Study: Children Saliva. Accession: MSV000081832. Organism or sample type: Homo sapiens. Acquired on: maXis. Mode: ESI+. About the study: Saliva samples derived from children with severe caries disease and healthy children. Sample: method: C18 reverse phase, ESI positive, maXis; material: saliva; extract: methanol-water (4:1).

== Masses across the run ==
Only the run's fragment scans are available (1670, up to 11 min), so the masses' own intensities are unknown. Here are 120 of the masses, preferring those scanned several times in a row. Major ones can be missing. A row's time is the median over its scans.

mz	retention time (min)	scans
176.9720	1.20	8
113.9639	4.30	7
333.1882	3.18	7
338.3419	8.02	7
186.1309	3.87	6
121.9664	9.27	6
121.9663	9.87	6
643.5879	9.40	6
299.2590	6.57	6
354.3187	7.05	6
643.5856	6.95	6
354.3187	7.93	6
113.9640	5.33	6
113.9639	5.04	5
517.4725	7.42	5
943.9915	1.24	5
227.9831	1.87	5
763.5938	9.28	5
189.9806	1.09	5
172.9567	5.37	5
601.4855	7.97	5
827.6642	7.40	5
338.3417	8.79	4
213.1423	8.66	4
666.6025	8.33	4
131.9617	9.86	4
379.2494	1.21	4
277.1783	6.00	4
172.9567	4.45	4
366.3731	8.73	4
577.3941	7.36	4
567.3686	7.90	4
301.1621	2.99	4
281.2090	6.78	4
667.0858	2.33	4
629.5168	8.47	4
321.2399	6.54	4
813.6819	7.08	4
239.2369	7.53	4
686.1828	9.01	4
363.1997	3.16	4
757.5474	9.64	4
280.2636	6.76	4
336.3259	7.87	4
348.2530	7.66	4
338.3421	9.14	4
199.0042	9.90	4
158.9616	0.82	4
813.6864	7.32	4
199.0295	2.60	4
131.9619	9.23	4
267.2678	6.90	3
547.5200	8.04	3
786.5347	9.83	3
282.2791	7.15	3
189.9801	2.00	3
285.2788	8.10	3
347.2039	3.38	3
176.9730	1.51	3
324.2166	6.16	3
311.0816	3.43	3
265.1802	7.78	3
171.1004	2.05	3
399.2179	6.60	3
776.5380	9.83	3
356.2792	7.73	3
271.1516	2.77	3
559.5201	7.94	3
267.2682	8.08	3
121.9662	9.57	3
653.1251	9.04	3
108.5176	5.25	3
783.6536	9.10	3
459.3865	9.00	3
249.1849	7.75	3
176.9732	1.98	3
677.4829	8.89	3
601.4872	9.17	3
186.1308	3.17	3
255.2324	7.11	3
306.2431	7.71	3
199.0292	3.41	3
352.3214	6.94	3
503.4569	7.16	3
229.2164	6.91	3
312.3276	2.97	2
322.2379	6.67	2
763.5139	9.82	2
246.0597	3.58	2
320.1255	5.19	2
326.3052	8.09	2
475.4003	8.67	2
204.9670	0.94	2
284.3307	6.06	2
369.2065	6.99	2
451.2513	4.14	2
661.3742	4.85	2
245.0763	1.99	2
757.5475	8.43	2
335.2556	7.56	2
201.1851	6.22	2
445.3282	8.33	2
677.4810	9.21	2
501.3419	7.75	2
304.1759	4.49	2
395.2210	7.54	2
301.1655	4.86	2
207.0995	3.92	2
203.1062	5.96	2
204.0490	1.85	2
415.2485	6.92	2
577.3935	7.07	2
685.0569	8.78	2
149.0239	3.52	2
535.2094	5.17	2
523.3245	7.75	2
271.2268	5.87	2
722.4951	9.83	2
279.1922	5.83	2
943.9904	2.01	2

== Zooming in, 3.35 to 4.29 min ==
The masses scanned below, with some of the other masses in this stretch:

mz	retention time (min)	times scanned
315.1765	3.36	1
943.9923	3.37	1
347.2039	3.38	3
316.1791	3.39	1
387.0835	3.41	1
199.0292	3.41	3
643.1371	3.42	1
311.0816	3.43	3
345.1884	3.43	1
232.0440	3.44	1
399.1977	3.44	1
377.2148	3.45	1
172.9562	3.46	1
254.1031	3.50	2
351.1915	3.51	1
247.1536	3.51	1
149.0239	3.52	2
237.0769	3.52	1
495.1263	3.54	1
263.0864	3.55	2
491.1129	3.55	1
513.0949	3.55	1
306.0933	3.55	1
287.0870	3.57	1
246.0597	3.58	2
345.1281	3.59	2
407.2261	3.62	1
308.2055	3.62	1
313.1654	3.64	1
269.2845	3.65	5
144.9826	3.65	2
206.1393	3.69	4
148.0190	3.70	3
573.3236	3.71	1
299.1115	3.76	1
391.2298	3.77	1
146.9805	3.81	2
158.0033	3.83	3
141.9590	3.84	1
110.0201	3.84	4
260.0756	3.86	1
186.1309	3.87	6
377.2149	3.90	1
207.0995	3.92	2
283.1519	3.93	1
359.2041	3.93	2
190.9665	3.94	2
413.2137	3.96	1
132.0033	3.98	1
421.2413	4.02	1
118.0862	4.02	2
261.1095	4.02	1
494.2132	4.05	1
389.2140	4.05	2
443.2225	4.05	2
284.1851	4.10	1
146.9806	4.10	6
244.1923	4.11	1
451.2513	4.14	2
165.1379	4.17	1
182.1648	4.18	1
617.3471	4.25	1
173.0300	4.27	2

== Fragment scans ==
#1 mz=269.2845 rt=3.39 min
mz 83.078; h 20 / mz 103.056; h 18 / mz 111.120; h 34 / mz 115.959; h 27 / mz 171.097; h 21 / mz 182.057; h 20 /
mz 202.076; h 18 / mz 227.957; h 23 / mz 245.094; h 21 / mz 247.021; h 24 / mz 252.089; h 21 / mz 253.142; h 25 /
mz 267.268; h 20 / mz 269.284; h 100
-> Ion formula probably C18H37O+. A better scan would help confirm this. Much of the strong signal is not assigned to this ion.

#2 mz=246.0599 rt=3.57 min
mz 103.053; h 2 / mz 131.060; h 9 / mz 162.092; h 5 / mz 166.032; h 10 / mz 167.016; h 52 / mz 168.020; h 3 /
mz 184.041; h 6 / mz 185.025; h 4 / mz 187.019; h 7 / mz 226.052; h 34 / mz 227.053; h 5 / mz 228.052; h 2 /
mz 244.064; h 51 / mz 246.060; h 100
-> Likely 4-(2-acetamidoethyl)benzenesulfonyl fluoride, CC(=O)NCCc1ccc(S(=O)(=O)F)cc1 (C10H12FNO3S, [M+H]+). Likely class: Benzene and substituted derivatives.
Assigned peaks: 246.060 precursor | 226.052 C10H12NO3S+ (HF lost) | 184.041 C8H7FNO3+ (C2H6S lost) | 103.053 C8H7+
Possible structures for C10H12FNO3S [M+H]+ (probability): 71% 4-(2-acetamidoethyl)benzenesulfonyl fluoride, CC(=O)NCCc1ccc(S(=O)(=O)F)cc1 | 29% not listed

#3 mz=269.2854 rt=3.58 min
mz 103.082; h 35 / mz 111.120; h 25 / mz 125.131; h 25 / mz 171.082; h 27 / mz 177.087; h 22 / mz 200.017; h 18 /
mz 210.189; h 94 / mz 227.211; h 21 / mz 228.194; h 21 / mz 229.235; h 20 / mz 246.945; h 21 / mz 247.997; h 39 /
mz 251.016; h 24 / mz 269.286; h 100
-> Ion formula probably C18H37O+. A better scan would help confirm this. Much of the strong signal is not assigned to this ion.

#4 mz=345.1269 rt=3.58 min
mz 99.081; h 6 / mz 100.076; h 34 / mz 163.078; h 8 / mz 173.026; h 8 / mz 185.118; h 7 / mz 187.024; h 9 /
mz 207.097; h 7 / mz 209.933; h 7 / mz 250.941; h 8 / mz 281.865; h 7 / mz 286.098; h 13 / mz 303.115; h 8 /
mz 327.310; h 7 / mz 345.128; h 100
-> Precursor loses C2H2O to 303.115. Low-mass fragments fit 100.076 C5H10NO+.

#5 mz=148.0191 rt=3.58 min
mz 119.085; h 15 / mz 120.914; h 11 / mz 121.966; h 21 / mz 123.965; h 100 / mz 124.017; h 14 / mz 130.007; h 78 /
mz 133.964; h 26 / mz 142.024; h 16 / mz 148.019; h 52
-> Likely inorganic or metal-containing ion.

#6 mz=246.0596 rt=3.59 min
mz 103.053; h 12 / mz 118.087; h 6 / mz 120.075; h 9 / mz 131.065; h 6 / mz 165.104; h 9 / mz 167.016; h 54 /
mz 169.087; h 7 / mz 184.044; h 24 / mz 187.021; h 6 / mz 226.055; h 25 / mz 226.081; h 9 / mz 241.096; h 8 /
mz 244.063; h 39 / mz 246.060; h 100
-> Ion formula probably C10H13FNO3S+.

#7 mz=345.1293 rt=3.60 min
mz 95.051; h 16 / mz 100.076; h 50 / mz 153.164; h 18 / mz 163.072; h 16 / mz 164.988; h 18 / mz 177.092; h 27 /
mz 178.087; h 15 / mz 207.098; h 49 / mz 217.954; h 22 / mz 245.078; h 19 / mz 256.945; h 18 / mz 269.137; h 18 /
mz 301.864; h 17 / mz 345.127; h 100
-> Ranked ion formulas (unconfirmed): C14H21N2O8+, score 0.51. The first would be C14H20N2O8 as [M+H]+. Under C14H21N2O8+: fragment formulas: 245.078 C9H13N2O6+, 207.098 C7H15N2O5+, 178.087 C10H12NO2+, 177.092 C11H13O2+, 163.072 C5H11N2O4+, 153.164 C11H21+, 100.076 C5H10NO+.

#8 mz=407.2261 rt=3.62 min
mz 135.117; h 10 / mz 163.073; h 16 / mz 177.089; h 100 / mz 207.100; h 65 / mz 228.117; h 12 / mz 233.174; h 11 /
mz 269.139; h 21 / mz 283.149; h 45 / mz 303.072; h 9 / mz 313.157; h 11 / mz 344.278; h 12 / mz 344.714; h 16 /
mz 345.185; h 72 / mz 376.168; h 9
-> Likely formula C15H30N6O7 ([M+H]+, ion C15H31N6O7+). A better scan would help confirm this.
Assigned peaks: 283.149 C10H23N2O7+ | 177.089 C7H9N6+ | 163.073 C6H7N6+ | 135.117 C10H15+
Possible structures for C15H30N6O7 [M+H]+ (probability): 31% COCOCN(COC)c1nc(N(CO)COC)nc(N(COC)COC)n1 | 69% not listed

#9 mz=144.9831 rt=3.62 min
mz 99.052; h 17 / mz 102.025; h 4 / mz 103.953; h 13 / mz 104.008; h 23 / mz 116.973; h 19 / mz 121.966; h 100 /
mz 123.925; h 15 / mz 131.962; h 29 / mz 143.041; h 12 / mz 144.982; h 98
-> Reads as iron adduct ion (FeC3H7NO2+). A better scan would help confirm this.

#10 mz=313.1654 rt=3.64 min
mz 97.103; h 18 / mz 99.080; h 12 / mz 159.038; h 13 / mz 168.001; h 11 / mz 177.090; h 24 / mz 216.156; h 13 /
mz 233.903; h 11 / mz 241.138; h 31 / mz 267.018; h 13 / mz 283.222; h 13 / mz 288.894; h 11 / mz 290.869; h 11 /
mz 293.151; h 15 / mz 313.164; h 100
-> Not annotated.

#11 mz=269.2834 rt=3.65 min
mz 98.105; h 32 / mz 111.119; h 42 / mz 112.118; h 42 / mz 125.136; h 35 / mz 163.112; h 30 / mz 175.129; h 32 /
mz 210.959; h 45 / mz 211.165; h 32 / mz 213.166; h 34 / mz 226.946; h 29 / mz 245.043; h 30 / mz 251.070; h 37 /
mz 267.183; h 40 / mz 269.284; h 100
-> Ion formula probably C18H37O+. A better scan would help confirm this. Much of the strong signal is not assigned to this ion.

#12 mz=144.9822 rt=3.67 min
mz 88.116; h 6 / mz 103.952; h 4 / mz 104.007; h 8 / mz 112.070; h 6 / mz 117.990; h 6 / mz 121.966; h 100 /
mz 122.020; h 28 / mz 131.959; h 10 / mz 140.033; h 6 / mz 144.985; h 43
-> Likely inorganic or metal-containing ion.

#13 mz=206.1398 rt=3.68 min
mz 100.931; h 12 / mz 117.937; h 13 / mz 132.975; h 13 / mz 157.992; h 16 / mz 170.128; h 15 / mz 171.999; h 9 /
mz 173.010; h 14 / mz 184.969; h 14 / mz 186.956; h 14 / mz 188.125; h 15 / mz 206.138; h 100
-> Ion formula C9H20NO4+; adduct and structure open. A better scan would help confirm this.

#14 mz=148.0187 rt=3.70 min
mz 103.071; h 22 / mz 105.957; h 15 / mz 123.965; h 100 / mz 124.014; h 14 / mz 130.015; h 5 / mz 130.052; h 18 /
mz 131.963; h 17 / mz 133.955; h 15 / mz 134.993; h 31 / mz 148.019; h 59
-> Likely inorganic or metal-containing ion. A better scan would help confirm this.

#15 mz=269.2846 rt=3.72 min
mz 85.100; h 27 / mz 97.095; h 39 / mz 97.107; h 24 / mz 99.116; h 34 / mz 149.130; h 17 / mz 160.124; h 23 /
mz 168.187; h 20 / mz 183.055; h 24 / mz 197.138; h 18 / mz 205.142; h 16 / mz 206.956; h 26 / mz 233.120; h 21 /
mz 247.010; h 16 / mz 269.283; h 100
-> Ion formula probably C18H37O+. Much of the strong signal is not assigned to this ion.

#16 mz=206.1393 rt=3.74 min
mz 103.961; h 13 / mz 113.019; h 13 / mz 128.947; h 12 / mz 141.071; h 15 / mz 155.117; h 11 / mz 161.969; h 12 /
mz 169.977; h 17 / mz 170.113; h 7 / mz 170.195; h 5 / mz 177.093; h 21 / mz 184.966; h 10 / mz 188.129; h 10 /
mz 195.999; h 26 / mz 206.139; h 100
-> Ion formula C9H20NO4+; adduct and structure open. A better scan would help confirm this. Much of the strong signal is not assigned to this ion.

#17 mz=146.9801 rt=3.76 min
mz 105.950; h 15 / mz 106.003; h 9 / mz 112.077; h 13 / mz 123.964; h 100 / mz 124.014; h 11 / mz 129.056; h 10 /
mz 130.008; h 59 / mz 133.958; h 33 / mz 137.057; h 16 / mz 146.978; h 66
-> Likely inorganic or metal-containing ion.

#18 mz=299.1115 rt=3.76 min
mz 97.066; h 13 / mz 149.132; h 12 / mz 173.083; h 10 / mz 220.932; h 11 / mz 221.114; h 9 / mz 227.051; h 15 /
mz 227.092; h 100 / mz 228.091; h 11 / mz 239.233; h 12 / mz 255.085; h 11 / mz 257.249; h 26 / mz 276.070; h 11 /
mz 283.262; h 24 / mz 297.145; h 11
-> Likely pentaerythritol triacetate, C=CC(=O)OCC(CO)(COC(=O)C=C)COC(=O)C=C (C14H18O7, [M+H]+).

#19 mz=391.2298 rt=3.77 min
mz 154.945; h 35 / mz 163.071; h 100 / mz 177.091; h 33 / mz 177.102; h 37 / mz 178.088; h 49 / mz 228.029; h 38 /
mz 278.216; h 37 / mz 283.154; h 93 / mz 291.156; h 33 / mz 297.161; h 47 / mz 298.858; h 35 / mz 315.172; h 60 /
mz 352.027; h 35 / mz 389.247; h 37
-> Ion formula probably C15H31N6O6+. A better scan would help confirm this. Much of the strong signal is not assigned to this ion.

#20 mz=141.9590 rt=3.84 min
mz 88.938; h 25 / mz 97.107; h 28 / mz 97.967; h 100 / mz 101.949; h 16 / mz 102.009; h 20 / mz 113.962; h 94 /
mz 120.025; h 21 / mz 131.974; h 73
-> Likely inorganic or metal-containing ion.

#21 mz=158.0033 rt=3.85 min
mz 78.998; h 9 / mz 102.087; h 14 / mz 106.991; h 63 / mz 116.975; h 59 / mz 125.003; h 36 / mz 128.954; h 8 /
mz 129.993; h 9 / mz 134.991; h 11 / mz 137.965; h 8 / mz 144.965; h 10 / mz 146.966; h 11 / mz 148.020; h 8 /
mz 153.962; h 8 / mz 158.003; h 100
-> Likely inorganic or metal-containing ion. A better scan would help confirm this.

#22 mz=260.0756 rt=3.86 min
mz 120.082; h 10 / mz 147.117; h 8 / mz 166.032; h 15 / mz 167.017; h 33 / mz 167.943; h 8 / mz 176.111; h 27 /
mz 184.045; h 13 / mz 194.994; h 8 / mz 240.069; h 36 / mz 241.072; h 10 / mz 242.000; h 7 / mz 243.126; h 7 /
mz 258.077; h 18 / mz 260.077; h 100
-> Precursor loses HF to 240.069.

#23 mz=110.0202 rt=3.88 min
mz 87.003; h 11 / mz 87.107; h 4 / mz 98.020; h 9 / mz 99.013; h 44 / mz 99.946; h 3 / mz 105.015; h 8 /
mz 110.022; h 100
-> Likely inorganic or metal-containing ion. A better scan would help confirm this.

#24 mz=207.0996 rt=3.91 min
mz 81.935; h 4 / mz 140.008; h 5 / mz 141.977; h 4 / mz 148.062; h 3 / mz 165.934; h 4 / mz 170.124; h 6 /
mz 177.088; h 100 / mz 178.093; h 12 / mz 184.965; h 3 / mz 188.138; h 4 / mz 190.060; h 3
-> Ion formula C8H11N6O+; adduct and structure open. Possibly formed in the source.
Assigned peaks: 177.088 C7H9N6+ (CH2O lost)

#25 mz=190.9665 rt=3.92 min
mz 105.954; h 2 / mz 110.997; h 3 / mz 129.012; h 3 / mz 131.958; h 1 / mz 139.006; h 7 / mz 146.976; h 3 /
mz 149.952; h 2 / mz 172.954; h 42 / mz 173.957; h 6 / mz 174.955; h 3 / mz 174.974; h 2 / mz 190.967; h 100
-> Likely formula C7H4Cl2O2 ([M+H]+, ion C7H5Cl2O2+). Likely class: Benzene and substituted derivatives.
Assigned peaks: 190.967 precursor | 172.954 C7H3Cl2O+ (H2O lost) | 146.976 C6H5Cl2+ (CO2 lost)
Possible structures for C7H4Cl2O2 [M+H]+ (probability): 31% 2,4-Dichlorobenzoic acid, O=C(O)c1ccc(Cl)cc1Cl | 12% 2,6-dichlorobenzoic acid, O=C(O)c1c(Cl)cccc1Cl | 5% 2,5-dichlorobenzoic acid, O=C(O)c1cc(Cl)ccc1Cl | 52% not listed

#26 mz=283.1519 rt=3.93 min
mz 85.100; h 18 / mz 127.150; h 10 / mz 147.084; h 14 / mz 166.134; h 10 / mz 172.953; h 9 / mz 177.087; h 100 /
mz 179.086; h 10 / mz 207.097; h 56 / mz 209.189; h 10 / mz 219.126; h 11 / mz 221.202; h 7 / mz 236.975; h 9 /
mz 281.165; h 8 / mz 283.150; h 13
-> Ion formula probably C11H19N6O3+. Possibly formed in the source.
Assigned peaks: 283.150 precursor | 207.097 C8H11N6O+ (C3H8O2 lost) | 177.087 C7H9N6+ | 166.134 C9H16N3+ | 85.100 C6H13+

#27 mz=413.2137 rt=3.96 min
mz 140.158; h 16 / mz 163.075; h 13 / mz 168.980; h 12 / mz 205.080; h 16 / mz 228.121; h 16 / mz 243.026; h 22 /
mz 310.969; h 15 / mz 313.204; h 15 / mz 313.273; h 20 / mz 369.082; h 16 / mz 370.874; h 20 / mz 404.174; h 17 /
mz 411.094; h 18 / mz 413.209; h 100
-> Ion formula probably C15H30N6NaO6+. This ion alone may not settle the call.

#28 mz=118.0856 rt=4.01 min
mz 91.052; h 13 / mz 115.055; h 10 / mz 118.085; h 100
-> Ion formula probably C5H12NO2+. A better scan would help confirm this.

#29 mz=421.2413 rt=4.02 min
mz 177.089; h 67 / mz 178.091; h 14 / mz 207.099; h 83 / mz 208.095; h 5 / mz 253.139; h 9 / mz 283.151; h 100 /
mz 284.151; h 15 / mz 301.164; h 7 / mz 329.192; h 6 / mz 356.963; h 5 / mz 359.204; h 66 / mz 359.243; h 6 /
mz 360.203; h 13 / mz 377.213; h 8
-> Likely COCOCN(COC)c1nc(N(COC)COC)nc(N(COC)COC)n1 (C16H32N6O7, [M+H]+). Likely class: Organonitrogen compounds.
Assigned peaks: 377.213 C14H29N6O6+ (C2H4O lost) | 359.204 C14H27N6O5+ from *CN(COC)c1nc(N(COC)COC)nc(N(COC)COC)n1 | 329.192 C13H25N6O4+ (C3H8O3 lost) | 283.151 C10H23N2O7+ | 253.139 C9H21N2O6+ | 207.099 C8H11N6O+
Possible structures for C16H32N6O7 [M+H]+ (probability): 72% COCOCN(COC)c1nc(N(COC)COC)nc(N(COC)COC)n1 | 28% not listed

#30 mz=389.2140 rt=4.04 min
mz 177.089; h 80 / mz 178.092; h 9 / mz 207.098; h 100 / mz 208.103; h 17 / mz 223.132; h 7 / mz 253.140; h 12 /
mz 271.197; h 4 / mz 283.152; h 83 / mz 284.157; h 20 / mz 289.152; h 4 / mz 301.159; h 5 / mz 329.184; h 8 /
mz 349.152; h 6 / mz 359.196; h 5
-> Likely formula C15H28N6O6 ([M+H]+, ion C15H29N6O6+).
Assigned peaks: 329.184 C14H25N4O5+ (CH4N2O lost) | 283.152 C11H19N6O3+ | 177.089 C7H9N6+
Possible structures for C15H28N6O6 [M+H]+ (probability): 9% COCN(COC)c1nc(N(COC)COC)nc(N2COC(C)OC2)n1 | 6% COCN(CC=O)c1nc(N(COC)COC)nc(N(COC)COC)n1 | 85% not listed

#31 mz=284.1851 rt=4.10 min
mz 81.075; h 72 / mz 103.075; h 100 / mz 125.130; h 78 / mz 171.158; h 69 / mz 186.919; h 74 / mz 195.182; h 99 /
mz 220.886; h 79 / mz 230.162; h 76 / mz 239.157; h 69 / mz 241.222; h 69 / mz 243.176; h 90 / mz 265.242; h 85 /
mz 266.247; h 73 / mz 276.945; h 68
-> Ion formula probably C15H26NO4+. Much of the strong signal is not assigned to this ion.

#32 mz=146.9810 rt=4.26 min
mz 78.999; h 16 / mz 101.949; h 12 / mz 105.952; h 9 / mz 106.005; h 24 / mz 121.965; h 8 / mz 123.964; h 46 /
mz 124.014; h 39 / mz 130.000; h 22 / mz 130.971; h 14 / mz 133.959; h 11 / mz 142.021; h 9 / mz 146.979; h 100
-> Likely inorganic or metal-containing ion.

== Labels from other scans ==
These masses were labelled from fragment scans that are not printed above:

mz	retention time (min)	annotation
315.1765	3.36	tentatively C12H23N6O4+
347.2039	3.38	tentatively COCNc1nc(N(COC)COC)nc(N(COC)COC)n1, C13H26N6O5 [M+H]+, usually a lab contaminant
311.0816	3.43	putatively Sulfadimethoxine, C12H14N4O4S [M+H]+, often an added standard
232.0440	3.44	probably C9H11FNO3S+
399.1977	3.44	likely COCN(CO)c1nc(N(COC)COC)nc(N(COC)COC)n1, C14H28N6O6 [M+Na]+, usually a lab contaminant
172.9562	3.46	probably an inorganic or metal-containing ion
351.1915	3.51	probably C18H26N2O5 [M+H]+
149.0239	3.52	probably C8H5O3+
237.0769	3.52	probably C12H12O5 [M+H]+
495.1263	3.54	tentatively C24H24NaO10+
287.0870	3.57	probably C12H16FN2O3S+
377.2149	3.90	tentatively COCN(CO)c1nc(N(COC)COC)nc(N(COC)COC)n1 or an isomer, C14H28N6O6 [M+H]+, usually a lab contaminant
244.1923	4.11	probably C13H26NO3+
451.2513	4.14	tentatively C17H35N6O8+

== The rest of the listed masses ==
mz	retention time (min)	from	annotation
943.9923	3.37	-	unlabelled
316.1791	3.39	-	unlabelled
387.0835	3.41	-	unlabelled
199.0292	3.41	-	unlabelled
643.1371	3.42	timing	probably [2M+Na]+ of the molecule that gives 311.0816 (putatively Sulfadimethoxine), often an added standard
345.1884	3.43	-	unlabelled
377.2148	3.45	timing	probably [M+H]+ of the molecule that gives 399.1977 (likely COCN(CO)c1nc(N(COC)COC)nc(N(COC)COC)n1), usually a lab contaminant
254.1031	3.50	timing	probably [M+NH4]+ of the molecule that gives 237.0769 (C12H12O5)
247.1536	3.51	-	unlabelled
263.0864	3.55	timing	probably [M+NH4]+ of the molecule that gives 246.0597 (likely 4-(2-acetamidoethyl)benzenesulfonyl fluoride)
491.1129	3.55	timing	probably [2M+H]+ of the molecule that gives 246.0597 (likely 4-(2-acetamidoethyl)benzenesulfonyl fluoride)
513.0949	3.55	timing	probably [2M+Na]+ of the molecule that gives 246.0597 (likely 4-(2-acetamidoethyl)benzenesulfonyl fluoride)
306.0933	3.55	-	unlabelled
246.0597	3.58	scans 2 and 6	likely 4-(2-acetamidoethyl)benzenesulfonyl fluoride, C10H12FNO3S [M+H]+
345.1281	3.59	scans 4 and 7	unlabelled
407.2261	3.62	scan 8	probably C15H30N6O7 [M+H]+
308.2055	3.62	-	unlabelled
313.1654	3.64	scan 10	unlabelled
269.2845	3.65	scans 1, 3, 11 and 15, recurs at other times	tentatively C18H37O+ (the spectrum may be mixed) (perhaps background, or a peak's tail)
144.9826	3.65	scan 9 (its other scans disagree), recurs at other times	probably an iron adduct ion (perhaps background, or a peak's tail)
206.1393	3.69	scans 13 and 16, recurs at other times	probably C9H20NO4+ (perhaps background, or a peak's tail)
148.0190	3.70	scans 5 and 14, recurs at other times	probably an inorganic or metal-containing ion (perhaps background, or a peak's tail)
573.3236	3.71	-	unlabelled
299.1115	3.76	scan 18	likely pentaerythritol triacetate, C14H18O7 [M+H]+, usually a lab contaminant
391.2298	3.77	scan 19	tentatively C15H31N6O6+ (the spectrum may be mixed)
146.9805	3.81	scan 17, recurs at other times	probably an inorganic or metal-containing ion (perhaps background, or a peak's tail)
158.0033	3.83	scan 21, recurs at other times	probably an inorganic or metal-containing ion (perhaps background, or a peak's tail)
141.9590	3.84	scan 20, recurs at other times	probably an inorganic or metal-containing ion (perhaps background, or a peak's tail)
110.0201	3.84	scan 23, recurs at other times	probably an inorganic or metal-containing ion (perhaps background, or a peak's tail)
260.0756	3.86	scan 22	unlabelled
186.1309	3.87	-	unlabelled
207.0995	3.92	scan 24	probably C8H11N6O+
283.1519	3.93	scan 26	tentatively C11H19N6O3+
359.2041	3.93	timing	probably [M+H-H2O]+ of the molecule that gives 377.2149 (tentatively COCN(CO)c1nc(N(COC)COC)nc(N(COC)COC)n1 or an isomer), usually a lab contaminant
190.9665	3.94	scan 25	probably C7H4Cl2O2 [M+H]+
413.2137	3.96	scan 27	tentatively C15H30N6NaO6+
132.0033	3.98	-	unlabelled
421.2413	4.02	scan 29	likely COCOCN(COC)c1nc(N(COC)COC)nc(N(COC)COC)n1, C16H32N6O7 [M+H]+, usually a lab contaminant
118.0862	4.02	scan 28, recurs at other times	tentatively C5H12NO2+ (perhaps background, or a peak's tail)
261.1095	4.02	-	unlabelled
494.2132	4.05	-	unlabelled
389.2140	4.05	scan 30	probably C15H28N6O6 [M+H]+
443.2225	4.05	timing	probably [M+Na]+ of the molecule that gives 421.2413 (likely COCOCN(COC)c1nc(N(COC)COC)nc(N(COC)COC)n1), usually a lab contaminant
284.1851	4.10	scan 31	tentatively C15H26NO4+ (the spectrum may be mixed)
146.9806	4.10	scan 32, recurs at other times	probably an inorganic or metal-containing ion (perhaps background, or a peak's tail)
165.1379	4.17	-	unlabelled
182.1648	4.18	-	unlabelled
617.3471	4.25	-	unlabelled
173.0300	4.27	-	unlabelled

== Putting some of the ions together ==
- At 3.43 min, 2 masses probably come from one molecule, putatively Sulfadimethoxine (C12H14N4O4S), often an added standard: 311.0816 [M+H]+ and 643.1371 [2M+Na]+.
- At 3.44 min, 2 masses probably come from one molecule, likely COCN(CO)c1nc(N(COC)COC)nc(N(COC)COC)n1 (C14H28N6O6), usually a lab contaminant: 399.1977 [M+Na]+ and 377.2148 [M+H]+.
- At 3.52 min, 2 masses probably come from one molecule, C12H12O5: 237.0769 [M+H]+ and 254.1031 [M+NH4]+.
- At 3.58 min, 4 masses probably come from one molecule, likely 4-(2-acetamidoethyl)benzenesulfonyl fluoride (C10H12FNO3S): 246.0597 [M+H]+, 263.0864 [M+NH4]+, 491.1129 [2M+H]+ and 513.0949 [2M+Na]+.
- At 3.90 min, 2 masses probably come from one molecule, tentatively COCN(CO)c1nc(N(COC)COC)nc(N(COC)COC)n1 or an isomer (C14H28N6O6), usually a lab contaminant: 377.2149 [M+H]+ and 359.2041 [M+H-H2O]+.
- At 4.02 min, 2 masses probably come from one molecule, likely COCOCN(COC)c1nc(N(COC)COC)nc(N(COC)COC)n1 (C16H32N6O7), usually a lab contaminant: 421.2413 [M+H]+ and 443.2225 [M+Na]+.